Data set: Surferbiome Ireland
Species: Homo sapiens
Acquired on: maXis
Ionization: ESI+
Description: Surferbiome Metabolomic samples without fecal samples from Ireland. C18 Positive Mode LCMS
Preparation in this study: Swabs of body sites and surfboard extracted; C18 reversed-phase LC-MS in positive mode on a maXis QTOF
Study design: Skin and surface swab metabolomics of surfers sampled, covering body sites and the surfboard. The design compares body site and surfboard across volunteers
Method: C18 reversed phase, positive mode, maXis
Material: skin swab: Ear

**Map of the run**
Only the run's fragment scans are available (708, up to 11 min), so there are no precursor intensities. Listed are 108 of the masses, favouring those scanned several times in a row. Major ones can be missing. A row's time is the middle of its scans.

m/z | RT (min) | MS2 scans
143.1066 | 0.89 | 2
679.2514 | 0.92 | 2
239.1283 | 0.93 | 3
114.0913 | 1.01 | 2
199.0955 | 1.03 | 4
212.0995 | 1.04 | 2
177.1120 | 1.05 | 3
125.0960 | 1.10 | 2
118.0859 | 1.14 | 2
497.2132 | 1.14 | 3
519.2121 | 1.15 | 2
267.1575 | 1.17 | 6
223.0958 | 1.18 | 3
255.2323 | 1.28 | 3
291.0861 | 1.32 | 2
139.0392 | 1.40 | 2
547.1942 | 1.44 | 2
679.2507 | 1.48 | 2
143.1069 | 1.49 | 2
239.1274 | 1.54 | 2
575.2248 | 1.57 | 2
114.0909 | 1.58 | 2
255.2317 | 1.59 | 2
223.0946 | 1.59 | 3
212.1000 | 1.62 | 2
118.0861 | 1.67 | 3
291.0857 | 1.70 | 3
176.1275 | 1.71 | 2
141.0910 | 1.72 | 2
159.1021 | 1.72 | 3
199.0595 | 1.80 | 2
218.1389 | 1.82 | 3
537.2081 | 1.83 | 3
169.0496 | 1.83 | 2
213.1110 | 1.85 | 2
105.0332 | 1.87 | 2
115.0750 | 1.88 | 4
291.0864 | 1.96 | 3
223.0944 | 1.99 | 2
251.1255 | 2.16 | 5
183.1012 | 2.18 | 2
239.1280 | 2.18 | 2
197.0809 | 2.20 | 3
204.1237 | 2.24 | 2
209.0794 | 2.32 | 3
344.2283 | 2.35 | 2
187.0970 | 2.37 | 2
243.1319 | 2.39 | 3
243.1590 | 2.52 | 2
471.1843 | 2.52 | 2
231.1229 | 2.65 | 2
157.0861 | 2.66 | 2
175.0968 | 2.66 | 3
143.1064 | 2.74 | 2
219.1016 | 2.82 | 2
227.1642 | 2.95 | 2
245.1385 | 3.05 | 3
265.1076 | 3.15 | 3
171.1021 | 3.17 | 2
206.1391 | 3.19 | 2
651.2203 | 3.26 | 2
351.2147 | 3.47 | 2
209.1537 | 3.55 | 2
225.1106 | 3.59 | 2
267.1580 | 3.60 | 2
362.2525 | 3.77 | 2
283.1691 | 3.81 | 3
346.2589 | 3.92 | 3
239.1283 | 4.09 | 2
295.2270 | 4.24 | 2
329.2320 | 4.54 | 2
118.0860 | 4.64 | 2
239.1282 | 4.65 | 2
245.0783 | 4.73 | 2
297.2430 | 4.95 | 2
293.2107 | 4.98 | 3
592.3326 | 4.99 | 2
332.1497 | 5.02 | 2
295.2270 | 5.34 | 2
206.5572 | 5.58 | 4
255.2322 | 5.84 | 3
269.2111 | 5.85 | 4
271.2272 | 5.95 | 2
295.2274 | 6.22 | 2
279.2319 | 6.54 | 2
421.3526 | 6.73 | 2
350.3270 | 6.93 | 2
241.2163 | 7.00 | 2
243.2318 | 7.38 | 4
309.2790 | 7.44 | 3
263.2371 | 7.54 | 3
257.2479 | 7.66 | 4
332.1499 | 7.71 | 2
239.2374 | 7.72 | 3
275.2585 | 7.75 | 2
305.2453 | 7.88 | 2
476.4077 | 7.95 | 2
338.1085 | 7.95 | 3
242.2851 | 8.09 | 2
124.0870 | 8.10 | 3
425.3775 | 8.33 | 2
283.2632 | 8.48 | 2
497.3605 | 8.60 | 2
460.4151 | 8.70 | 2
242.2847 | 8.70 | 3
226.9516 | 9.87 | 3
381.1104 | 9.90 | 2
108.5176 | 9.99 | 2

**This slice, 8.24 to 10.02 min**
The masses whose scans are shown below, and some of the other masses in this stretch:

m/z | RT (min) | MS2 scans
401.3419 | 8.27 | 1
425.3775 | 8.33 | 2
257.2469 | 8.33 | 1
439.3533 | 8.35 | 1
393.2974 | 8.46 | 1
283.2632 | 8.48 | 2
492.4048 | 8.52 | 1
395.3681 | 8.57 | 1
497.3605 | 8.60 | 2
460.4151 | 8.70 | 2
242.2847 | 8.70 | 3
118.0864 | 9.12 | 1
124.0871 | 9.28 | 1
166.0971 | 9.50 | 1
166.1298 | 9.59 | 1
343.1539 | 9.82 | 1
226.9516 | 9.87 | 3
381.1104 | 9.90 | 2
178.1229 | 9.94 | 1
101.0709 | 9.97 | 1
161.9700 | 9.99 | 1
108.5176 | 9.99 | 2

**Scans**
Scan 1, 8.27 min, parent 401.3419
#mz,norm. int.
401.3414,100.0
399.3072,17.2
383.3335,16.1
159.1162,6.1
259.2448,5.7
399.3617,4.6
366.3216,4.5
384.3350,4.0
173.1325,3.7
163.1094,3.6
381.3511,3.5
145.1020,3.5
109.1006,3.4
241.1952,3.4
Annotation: Ion formula probably C27H45O2+. A better scan would help confirm this.

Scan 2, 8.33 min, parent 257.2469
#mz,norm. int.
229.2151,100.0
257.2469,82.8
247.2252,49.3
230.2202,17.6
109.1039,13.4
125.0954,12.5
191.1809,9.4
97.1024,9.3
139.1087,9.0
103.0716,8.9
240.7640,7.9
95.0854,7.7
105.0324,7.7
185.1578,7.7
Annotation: [M+H]+ of C16H32O2; a weak lead is Ethyl myristate, CCCCCCCCCCCCCC(=O)OCC or something close to it. Likely class: Fatty Acyls.
Assigned peaks:
  95.0854: C7H11+
  125.0954: C8H13O+
  229.2151: C14H29O2+
  257.2469: C16H33O2+ (precursor)
Chance of each structure for C16H32O2 [M+H]+:
  Ethyl myristate, CCCCCCCCCCCCCC(=O)OCC, p=0.24
  other, p=0.76

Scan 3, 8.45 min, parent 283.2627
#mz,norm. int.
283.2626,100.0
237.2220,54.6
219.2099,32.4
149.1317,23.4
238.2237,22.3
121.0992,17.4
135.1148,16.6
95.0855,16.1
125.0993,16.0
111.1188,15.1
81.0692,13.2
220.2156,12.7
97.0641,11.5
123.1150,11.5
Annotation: A weak lead: FA 16:1 ethyl ester, C18H34O2, [M+H]+.
Assigned peaks:
  81.0692: C6H9+
  95.0855: C7H11+
  97.0641: C6H9O+
  149.1317: C11H17+
  219.2099: C16H27+
  237.2220: C16H29O+
  283.2626: C18H35O2+ (precursor)

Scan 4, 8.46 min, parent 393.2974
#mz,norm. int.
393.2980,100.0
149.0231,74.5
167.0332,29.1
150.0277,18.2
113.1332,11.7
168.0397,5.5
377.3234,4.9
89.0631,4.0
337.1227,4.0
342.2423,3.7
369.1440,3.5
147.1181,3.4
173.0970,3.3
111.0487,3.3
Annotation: Ion formula probably C22H42NaO4+. Another ion of the same compound would help confirm this.

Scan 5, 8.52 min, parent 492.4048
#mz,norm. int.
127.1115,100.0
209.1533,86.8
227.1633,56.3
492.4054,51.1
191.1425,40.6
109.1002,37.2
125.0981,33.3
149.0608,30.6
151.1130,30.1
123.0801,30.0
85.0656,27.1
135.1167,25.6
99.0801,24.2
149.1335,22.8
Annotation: Ion formula probably C30H54NO4+. A better scan would help confirm this.
Assigned peaks:
  85.0656: C5H9O+
  99.0801: C6H11O+
  109.1002: C8H13+
  123.0801: C8H11O+
  127.1115: C8H15O+
  135.1167: C10H15+
  149.1335: C11H17+
  191.1425: C13H19O+
  209.1533: C13H21O2+
  227.1633: C13H23O3+
  492.4054: C30H54NO4+ (precursor)

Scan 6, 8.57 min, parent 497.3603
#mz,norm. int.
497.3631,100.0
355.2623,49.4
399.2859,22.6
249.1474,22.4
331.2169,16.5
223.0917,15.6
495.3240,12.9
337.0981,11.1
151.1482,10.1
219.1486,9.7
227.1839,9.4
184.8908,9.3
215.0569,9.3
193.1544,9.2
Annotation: Ion formula probably C30H50NaO4+. Another ion of the same compound would help confirm this.

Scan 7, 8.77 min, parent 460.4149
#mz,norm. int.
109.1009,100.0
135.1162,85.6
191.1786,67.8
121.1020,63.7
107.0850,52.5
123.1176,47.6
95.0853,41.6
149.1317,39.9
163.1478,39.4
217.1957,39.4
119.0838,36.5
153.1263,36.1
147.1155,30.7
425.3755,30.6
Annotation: Likely formula C30H50O2 ([M+NH4]+, ion C30H54NO2+). Likely class: Prenol lipids.
Assigned peaks:
  95.0853: C7H11+
  107.0850: C8H11+
  109.1009: C8H13+
  121.1020: C9H13+
  123.1176: C9H15+
  135.1162: C10H15+
  149.1317: C11H17+
  163.1478: C12H19+
  191.1786: C14H23+
  217.1957: C16H25+
  425.3755: C30H49O+
Chance of each structure for C30H50O2 [M+NH4]+:
  diepoxysqualene, CC(=CCCC=C(C)CCC=C(C)CCC1OC1(C)C)CCC=C(C)CCC1OC1(C)C, p=0.21
  CC(=CCCC=C(C)CCC1OC1(C)C)CCC=C(C)CCC=C(C)CCC1OC1(C)C, p=0.04
  Lup-20(29)-ene-2alpha,3beta-diol, C=C(C)C1CCC2(C)CCC3(C)C(CCC4C5(C)CC(O)C(O)C(C)(C)C5CCC43C)C12, p=0.03
  other, p=0.72

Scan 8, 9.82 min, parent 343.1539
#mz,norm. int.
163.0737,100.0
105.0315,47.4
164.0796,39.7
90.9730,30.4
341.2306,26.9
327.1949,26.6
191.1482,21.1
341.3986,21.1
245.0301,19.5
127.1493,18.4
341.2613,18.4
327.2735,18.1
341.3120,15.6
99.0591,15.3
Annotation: Ion formula probably C20H23O5+. Some main peaks are unassigned, so the spectrum may be mixed.

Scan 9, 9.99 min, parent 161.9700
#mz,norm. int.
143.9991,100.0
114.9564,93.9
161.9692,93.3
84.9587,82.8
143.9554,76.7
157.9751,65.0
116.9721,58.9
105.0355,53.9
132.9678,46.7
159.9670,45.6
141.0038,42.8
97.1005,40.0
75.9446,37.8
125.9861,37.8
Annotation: Not annotated.

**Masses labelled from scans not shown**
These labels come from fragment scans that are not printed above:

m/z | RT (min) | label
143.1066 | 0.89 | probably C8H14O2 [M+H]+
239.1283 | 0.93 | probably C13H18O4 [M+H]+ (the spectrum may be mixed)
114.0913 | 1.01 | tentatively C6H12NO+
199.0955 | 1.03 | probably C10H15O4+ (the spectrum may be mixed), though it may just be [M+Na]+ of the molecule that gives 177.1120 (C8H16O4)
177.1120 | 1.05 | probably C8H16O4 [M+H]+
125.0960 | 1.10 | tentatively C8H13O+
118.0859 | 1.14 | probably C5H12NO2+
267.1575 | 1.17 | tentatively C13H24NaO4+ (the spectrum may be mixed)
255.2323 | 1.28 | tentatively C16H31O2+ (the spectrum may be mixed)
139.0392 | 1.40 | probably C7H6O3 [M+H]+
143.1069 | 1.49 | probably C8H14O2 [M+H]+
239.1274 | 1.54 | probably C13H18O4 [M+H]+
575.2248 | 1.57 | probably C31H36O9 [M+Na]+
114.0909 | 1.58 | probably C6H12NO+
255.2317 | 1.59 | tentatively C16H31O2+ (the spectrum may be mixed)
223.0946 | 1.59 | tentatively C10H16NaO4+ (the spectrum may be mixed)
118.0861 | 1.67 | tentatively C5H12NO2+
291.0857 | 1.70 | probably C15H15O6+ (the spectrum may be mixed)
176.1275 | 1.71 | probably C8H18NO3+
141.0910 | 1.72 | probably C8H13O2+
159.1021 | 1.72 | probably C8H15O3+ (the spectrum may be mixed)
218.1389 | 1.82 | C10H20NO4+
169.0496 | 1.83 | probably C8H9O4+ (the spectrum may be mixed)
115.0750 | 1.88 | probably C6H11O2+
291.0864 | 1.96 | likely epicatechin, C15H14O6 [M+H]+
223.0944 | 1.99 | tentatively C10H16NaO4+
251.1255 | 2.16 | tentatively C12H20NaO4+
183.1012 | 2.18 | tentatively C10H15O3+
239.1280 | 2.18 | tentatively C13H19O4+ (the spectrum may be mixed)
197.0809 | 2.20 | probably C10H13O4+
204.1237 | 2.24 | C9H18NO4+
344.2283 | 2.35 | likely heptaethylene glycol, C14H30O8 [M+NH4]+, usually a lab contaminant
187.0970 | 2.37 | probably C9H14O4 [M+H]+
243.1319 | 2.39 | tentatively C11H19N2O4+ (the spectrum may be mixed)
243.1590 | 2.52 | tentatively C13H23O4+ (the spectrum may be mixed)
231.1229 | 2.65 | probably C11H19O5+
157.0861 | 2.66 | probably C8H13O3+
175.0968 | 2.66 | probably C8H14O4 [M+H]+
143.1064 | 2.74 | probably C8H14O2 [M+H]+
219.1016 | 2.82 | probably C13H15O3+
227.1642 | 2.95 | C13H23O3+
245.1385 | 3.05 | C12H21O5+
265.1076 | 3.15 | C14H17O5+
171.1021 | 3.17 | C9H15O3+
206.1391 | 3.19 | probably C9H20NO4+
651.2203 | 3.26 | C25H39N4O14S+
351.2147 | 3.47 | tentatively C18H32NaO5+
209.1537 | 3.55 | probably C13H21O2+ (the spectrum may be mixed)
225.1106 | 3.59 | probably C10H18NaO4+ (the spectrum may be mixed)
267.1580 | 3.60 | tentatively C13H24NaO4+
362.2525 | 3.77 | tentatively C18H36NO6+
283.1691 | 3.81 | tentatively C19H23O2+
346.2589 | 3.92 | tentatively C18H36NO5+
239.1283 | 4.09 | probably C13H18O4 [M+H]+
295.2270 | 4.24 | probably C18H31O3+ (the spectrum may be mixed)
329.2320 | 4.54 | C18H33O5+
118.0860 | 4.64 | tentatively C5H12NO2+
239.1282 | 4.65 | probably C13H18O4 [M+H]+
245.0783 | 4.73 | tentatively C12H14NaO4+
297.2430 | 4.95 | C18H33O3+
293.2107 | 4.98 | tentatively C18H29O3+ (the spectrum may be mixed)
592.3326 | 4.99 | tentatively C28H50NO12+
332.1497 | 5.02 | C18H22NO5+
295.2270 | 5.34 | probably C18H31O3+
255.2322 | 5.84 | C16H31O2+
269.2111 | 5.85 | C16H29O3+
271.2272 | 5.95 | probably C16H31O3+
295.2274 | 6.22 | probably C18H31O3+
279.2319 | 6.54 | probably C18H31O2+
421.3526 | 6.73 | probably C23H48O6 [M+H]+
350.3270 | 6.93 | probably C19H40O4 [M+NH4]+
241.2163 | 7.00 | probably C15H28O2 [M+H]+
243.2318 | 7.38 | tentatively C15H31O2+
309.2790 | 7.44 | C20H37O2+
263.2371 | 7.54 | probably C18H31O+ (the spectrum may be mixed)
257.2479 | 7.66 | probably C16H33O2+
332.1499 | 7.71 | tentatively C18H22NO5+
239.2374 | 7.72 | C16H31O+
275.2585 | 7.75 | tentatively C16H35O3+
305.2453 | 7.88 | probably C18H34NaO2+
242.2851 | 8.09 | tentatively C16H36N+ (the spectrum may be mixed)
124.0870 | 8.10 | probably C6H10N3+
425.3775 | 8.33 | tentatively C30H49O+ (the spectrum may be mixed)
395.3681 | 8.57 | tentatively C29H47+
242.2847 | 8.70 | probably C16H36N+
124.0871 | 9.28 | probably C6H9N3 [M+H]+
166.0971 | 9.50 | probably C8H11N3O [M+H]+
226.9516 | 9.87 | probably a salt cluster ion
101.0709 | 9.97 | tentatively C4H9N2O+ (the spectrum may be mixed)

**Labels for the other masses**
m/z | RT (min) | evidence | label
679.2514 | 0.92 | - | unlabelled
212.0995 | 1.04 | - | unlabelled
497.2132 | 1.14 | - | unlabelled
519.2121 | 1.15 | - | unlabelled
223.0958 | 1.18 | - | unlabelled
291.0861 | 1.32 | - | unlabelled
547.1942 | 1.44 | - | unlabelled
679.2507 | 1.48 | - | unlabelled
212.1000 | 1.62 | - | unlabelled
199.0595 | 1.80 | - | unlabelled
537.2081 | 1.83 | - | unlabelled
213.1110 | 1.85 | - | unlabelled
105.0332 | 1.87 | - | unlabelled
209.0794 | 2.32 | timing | probably [M+Na]+ of the molecule that gives 187.0970 (C9H14O4)
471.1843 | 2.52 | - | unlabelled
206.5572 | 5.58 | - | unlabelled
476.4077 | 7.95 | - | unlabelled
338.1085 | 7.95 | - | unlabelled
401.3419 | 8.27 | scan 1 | tentatively C27H45O2+
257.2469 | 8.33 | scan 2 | tentatively Ethyl myristate or an isomer, C16H32O2 [M+H]+
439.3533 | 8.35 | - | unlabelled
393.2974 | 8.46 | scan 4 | tentatively C22H42NaO4+
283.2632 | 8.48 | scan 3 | tentatively FA 16:1 ethyl ester, C18H34O2 [M+H]+
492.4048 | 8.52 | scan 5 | tentatively C30H54NO4+
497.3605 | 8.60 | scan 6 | tentatively C30H50NaO4+
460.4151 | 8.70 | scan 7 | probably C30H50O2 [M+NH4]+
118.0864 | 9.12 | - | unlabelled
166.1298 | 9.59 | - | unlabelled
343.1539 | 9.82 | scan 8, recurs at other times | tentatively C20H23O5+ (the spectrum may be mixed) (perhaps background, or a peak's tail)
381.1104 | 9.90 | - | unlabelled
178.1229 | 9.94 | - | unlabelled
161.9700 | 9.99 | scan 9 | unlabelled
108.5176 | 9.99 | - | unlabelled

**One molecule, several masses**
- At 2.37 min, 2 masses probably come from one molecule, C9H14O4: 187.0970 [M+H]+ and 209.0794 [M+Na]+.